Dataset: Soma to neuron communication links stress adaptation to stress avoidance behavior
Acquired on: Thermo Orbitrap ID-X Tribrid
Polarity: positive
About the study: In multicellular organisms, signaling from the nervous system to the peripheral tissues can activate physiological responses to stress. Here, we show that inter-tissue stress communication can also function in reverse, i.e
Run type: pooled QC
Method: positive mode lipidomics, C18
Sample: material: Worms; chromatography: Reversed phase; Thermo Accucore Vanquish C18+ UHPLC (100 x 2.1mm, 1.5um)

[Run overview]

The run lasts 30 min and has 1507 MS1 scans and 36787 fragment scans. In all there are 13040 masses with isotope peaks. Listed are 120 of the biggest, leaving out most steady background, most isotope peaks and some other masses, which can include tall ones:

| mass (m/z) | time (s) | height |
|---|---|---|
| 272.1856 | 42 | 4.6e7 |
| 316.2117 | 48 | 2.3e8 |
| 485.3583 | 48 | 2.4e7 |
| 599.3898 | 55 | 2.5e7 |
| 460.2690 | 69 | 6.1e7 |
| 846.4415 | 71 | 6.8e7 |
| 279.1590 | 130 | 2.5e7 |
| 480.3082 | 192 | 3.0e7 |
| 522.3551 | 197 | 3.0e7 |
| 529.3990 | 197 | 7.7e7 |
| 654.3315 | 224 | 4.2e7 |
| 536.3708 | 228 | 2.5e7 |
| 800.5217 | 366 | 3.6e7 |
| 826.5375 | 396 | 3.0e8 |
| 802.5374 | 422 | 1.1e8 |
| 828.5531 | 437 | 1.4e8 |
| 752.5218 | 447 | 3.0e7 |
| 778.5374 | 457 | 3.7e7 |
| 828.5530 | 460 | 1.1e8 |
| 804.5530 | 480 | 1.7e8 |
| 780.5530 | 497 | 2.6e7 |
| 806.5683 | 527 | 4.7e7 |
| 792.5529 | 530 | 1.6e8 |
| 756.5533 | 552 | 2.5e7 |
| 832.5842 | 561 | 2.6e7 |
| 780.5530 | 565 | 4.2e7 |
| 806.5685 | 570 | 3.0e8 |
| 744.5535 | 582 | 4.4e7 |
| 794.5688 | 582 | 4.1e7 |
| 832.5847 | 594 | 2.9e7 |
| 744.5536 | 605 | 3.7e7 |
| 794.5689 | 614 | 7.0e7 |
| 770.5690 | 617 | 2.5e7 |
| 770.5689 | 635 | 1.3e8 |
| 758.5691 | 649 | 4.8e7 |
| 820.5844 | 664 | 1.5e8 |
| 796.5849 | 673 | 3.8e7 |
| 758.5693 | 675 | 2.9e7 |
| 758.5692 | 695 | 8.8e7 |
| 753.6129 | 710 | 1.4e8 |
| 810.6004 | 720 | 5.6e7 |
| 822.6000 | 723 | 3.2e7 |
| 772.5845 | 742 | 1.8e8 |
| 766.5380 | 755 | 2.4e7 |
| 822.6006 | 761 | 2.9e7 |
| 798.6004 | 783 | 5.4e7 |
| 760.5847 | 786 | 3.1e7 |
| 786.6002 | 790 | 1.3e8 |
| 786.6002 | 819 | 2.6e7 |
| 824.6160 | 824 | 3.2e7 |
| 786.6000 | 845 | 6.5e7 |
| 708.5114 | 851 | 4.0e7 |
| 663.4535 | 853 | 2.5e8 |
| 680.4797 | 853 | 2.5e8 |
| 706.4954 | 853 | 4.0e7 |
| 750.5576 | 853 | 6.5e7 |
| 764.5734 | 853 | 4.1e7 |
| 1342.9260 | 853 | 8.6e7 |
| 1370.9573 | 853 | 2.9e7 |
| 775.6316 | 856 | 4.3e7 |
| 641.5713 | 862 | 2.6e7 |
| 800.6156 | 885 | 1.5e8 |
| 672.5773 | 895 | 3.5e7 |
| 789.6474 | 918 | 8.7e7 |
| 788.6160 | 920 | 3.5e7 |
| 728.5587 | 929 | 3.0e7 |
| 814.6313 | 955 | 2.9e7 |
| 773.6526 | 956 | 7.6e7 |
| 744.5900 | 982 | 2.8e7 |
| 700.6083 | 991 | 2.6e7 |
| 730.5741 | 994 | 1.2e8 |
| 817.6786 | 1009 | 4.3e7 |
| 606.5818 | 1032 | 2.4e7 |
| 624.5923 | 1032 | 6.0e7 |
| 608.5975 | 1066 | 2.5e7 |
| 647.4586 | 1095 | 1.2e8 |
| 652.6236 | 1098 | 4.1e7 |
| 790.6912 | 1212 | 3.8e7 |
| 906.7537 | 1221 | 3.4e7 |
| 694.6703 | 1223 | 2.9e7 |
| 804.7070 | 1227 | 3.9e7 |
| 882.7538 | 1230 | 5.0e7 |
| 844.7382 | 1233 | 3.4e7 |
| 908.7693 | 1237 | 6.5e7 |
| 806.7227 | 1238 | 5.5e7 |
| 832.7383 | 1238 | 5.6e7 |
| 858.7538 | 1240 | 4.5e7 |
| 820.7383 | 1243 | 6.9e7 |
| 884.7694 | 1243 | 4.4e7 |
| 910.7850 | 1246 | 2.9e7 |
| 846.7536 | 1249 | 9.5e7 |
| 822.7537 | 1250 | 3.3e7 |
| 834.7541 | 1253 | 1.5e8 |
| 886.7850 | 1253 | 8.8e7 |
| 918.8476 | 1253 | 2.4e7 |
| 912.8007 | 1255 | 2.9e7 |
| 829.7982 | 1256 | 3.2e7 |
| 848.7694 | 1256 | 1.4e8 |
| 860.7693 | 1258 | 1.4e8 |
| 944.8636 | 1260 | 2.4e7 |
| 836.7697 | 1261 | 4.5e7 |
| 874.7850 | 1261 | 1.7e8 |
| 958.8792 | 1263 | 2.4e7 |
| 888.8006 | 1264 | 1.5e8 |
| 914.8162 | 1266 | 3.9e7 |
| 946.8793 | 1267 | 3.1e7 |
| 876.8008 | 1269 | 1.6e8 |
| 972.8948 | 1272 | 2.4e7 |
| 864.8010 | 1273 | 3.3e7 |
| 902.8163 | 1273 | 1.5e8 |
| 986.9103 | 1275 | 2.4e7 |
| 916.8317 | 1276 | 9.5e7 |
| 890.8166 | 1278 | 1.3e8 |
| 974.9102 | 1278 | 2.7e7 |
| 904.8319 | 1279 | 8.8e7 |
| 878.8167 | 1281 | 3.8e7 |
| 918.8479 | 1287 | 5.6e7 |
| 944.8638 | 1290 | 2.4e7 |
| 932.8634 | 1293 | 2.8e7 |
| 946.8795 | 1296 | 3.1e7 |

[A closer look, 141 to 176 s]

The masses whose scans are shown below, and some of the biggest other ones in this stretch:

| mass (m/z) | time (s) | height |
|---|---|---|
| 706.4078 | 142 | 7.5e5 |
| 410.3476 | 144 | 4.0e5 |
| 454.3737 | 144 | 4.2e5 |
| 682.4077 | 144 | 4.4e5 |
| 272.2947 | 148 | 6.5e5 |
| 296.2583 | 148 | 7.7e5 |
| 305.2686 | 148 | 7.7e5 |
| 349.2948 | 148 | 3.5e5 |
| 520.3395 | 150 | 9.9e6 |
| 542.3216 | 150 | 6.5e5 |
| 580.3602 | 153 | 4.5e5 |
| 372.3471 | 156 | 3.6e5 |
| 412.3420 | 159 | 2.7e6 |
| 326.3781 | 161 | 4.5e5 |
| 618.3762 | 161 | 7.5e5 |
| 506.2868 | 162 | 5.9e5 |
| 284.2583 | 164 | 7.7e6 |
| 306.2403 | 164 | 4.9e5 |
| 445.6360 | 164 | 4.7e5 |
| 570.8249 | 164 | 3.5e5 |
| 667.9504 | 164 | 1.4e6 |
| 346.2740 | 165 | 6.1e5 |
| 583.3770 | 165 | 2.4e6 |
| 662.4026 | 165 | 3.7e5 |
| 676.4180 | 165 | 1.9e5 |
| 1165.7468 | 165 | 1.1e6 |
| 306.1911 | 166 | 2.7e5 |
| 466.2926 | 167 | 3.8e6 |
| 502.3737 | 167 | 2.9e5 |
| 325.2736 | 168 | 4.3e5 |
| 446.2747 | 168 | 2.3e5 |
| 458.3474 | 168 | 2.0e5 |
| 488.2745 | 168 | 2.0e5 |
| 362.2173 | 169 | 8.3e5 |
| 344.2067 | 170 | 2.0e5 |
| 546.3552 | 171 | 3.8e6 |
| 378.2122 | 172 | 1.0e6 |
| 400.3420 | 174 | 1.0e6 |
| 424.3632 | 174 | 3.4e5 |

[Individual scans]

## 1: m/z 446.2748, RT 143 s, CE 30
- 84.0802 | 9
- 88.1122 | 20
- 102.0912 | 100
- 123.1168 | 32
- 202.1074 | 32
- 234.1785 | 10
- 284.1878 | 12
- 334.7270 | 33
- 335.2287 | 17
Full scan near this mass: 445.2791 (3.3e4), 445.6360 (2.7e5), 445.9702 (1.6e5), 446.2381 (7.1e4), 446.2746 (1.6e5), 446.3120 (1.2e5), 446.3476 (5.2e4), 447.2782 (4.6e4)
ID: Low-mass fragments fit 123.1168 C9H15+, 102.0912 C5H12NO+, 88.1122 C5H14N+, 84.0802 C5H10N+. Formula: undetermined. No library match. The spectrum may be mixed.

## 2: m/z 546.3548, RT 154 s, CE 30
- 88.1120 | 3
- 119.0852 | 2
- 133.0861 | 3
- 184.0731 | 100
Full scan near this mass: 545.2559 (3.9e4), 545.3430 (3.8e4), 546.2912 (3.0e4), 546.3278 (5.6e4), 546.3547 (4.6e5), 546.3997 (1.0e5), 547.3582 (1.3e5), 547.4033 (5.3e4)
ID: Ion formula C28H53NO7P+; adduct and structure open. (p = 0.99). Class: Glycerophospholipids.
Peak formulas, by exact mass: 184.0731: C5H15NO4P+

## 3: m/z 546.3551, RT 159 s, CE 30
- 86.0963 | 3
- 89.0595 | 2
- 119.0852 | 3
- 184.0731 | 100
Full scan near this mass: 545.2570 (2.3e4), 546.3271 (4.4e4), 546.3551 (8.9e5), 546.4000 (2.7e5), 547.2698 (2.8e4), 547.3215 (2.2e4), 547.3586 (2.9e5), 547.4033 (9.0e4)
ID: Ion formula C28H53NO7P+; adduct and structure open. (p = 0.99). Class: Glycerophospholipids.
Peak formulas, by exact mass: 184.0731: C5H15NO4P+

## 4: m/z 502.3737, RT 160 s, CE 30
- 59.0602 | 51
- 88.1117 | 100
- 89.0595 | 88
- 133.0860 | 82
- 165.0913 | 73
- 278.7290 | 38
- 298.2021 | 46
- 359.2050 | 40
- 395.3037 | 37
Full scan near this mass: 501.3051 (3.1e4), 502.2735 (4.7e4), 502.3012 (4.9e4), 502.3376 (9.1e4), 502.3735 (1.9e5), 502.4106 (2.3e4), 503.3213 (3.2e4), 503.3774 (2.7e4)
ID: Ion formula C27H52NO7+; adduct and structure open. (p = 0.97).
Peak formulas, by exact mass: 165.0913: C10H13O2+; 359.2050: C18H31O7+

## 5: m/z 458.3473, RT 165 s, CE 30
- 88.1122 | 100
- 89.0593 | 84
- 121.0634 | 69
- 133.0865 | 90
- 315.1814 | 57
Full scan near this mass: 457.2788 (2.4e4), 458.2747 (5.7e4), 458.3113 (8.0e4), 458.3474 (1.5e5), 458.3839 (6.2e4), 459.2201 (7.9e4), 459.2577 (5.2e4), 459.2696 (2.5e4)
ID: Ion formula C25H48NO6+; adduct and structure open. (p = 0.98) Class: Benzene and substituted derivatives. A better scan would help confirm this. The spectrum may be mixed.

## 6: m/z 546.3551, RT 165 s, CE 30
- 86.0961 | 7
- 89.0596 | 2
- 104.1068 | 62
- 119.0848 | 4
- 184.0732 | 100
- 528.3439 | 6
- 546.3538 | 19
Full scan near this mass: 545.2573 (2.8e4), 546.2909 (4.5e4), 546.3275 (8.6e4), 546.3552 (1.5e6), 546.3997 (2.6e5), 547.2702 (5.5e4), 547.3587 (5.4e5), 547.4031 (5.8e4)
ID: Fragments are those of a lysophosphatidylcholine. Mass fits LPC 20:3, C28H52NO7P, as [M+H]+. Double-bond position and branching are not determined.
Peak formulas, by exact mass: 86.0961: C5H12N+; 104.1068: C5H14NO+; 184.0732: C5H15NO4P+; 528.3439: C28H51NO6P+ (loss of H2O); 546.3538: precursor

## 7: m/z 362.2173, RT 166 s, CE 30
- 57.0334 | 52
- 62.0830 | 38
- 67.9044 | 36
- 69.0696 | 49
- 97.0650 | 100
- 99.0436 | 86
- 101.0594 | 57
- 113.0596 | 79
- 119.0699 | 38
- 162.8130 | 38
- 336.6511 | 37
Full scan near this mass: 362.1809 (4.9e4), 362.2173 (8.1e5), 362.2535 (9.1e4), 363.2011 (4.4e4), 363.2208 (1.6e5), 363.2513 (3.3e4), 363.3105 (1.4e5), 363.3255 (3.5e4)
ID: Ion formula C17H32NO7+; adduct and structure open. A better scan would help confirm this. (p = 0.95).
Peak formulas, by exact mass: 57.0334: C3H5O+; 69.0696: C5H9+; 97.0650: C6H9O+; 99.0436: C5H7O2+; 101.0594: C5H9O2+; 113.0596: C6H9O2+; 119.0699: C5H11O3+

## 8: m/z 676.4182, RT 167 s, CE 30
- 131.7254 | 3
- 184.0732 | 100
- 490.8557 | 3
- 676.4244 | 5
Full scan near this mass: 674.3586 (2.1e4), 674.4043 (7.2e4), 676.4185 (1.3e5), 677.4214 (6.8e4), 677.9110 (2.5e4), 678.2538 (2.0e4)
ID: Ion formula probably C34H63NO10P+. A better scan would help confirm this. (p = 0.71).
Peak formulas, by exact mass: 184.0732: C5H15NO4P+; 676.4244: precursor

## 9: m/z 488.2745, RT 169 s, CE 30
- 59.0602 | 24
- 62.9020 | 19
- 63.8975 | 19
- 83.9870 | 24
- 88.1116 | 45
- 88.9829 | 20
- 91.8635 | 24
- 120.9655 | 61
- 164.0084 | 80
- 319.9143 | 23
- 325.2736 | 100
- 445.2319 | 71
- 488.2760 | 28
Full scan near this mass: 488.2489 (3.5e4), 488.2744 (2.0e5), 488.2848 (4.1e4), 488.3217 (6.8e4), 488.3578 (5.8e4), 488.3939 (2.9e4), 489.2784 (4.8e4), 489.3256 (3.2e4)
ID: C22H44NNaO7P+; most likely C22H44NO7P as [M+Na]+. No structure assigned. (p = 0.91) Class: Glycerophospholipids. A better scan would help confirm this. The spectrum may be mixed.
Peak formulas, by exact mass: 88.1116: C5H14N+; 164.0084: C2H8NNaO4P+; 325.2736: C20H37O3+; 445.2319: C20H39NaO7P+ (loss of C2H5N); 488.2760: precursor

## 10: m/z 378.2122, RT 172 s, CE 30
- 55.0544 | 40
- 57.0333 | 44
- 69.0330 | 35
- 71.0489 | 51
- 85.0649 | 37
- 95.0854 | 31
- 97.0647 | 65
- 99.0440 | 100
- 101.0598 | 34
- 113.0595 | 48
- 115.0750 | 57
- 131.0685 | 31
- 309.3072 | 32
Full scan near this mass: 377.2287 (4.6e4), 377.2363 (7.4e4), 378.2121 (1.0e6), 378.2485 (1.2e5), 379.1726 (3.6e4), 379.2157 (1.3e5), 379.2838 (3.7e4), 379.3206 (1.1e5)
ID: Ion formula C17H32NO8+; adduct and structure open. (p = 0.98).
Peak formulas, by exact mass: 55.0544: C4H7+; 57.0333: C3H5O+; 69.0330: C4H5O+; 71.0489: C4H7O+; 85.0649: C5H9O+; 95.0854: C7H11+; 97.0647: C6H9O+; 99.0440: C5H7O2+; 101.0598: C5H9O2+; 113.0595: C6H9O2+; 115.0750: C6H11O2+

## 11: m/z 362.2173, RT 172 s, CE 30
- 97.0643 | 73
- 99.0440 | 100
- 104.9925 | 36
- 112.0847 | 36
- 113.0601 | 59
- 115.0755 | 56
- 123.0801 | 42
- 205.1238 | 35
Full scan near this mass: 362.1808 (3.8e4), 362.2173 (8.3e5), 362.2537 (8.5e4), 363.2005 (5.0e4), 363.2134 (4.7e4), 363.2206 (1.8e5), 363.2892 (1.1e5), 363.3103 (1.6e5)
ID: Ion formula C17H32NO7+; adduct and structure open. (p = 0.97).
Candidates for C17H28O7 [M+NH4]+, with the chance of each: [6-oxo-6-(2-prop-2-enoyloxyethoxy)hexyl] 6-hydroxyhexanoate, C=CC(=O)OCCOC(=O)CCCCCOC(=O)CCCCCO 11%; C=CC(=O)OCCCOC(C1COC(C)(C)O1)C1COC(C)(C)O1 4%; something else 85%
Peak formulas, by exact mass: 97.0643: C6H9O+; 99.0440: C5H7O2+; 113.0601: C6H9O2+; 115.0755: C6H11O2+; 123.0801: C8H11O+

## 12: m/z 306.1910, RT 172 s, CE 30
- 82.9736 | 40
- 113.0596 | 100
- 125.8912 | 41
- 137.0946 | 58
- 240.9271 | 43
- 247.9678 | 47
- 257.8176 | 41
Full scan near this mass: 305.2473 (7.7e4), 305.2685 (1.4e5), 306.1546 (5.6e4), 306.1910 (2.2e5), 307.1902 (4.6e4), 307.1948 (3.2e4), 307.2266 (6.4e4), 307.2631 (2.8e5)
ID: Ion formula C14H28NO6+; adduct and structure open. A better scan would help confirm this. Much of the strong signal is not assigned to this ion.

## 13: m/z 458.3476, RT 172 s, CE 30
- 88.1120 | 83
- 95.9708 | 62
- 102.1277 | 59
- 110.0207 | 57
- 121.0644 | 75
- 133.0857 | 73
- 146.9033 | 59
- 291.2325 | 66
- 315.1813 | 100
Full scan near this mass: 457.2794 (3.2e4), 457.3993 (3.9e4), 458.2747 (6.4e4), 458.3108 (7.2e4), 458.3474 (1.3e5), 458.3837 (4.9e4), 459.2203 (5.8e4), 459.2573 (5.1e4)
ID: Ion formula probably C25H48NO6+. A better scan would help confirm this. (p = 0.73) The spectrum may be mixed.
Peak formulas, by exact mass: 121.0644: C8H9O+

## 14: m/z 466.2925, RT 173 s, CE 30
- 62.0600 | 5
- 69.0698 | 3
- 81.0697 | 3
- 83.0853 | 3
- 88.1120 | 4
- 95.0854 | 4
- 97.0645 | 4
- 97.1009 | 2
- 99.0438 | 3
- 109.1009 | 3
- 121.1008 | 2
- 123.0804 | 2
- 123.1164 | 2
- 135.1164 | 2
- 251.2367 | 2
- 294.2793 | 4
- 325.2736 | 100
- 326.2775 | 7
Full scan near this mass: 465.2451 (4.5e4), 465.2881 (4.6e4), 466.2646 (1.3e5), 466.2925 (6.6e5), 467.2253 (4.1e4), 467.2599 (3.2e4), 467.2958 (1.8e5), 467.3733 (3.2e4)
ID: Elutes with scan 9, and the two masses fit one molecule, C22H44NO7P, as [M+Na]+ there and [M+H]+ here. LPE 17:1, C22H44NO7P, [M+H]+; lysophosphatidylethanolamine by its class-specific fragments.
Peak formulas, by exact mass: 62.0600: C2H8NO+; 294.2793: C19H36NO+; 325.2736: C20H37O3+

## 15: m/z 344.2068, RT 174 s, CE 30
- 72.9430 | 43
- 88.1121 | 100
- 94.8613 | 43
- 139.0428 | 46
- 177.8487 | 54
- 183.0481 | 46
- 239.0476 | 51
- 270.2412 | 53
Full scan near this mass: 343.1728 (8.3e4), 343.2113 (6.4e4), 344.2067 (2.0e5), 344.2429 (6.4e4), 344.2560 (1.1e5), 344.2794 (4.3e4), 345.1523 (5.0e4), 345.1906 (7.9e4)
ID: Ion formula C17H30NO6+; adduct and structure open. This ion alone may not settle the call. Much of the strong signal is not assigned to this ion. The spectrum may be mixed.

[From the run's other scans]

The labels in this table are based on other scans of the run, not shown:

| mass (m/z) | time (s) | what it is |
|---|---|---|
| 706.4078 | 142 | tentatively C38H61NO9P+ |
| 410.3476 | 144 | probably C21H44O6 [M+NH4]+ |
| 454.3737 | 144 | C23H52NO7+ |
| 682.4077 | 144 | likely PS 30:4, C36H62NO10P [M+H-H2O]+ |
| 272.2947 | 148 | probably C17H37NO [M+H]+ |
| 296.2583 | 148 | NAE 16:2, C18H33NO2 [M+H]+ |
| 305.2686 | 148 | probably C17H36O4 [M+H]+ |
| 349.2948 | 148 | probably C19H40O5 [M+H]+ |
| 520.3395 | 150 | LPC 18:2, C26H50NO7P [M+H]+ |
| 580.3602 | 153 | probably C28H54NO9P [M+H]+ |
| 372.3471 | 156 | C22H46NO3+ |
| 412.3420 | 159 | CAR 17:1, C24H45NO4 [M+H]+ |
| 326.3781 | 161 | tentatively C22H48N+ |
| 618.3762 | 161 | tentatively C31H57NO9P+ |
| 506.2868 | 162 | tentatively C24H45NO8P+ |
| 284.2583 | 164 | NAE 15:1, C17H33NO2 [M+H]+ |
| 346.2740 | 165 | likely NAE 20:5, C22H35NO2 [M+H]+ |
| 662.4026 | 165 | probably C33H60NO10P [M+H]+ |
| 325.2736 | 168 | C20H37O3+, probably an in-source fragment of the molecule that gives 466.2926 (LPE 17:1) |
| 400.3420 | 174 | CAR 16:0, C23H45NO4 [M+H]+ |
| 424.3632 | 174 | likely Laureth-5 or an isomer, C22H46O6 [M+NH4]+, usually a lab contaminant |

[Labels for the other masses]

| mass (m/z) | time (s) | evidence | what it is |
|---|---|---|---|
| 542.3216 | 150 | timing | probably [M+Na]+ of the molecule that gives 520.3395 (LPC 18:2) |
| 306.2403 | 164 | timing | probably [M+Na]+ of the molecule that gives 284.2583 (NAE 15:1) |
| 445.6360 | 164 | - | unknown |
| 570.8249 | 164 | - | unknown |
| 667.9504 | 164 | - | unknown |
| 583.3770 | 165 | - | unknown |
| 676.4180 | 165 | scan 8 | tentatively C34H63NO10P+ |
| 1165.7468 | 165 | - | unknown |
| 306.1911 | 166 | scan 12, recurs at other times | probably C14H28NO6+ (the spectrum may be mixed) (perhaps background, or a peak's tail) |
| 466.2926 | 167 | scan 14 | LPE 17:1, C22H44NO7P [M+H]+ |
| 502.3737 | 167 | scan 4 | C27H52NO7+ |
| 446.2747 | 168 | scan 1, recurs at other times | unknown (perhaps background, or a peak's tail) |
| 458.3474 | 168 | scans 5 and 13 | probably C25H48NO6+ (the spectrum may be mixed) |
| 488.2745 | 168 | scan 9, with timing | probably [M+Na]+ of the molecule that gives 466.2926 (LPE 17:1) |
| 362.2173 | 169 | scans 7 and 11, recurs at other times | probably C17H32NO7+ (perhaps background, or a peak's tail) |
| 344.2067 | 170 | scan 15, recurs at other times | probably C17H30NO6+ (the spectrum may be mixed) (perhaps background, or a peak's tail) |
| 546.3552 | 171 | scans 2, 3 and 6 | LPC 20:3, C28H52NO7P [M+H]+ |
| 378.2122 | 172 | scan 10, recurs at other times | C17H32NO8+ (perhaps background, or a peak's tail) |

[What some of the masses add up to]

- At 150 s, 2 masses probably come from one molecule, LPC 18:2 (C26H50NO7P): 520.3395 [M+H]+ and 542.3216 [M+Na]+.
- At 164 s, 2 masses probably come from one molecule, NAE 15:1 (C17H33NO2): 284.2583 [M+H]+ and 306.2403 [M+Na]+.
- At 167 s, 3 masses probably come from one molecule, LPE 17:1 (C22H44NO7P): 466.2926 [M+H]+, 488.2745 [M+Na]+ and 325.2736 fragment.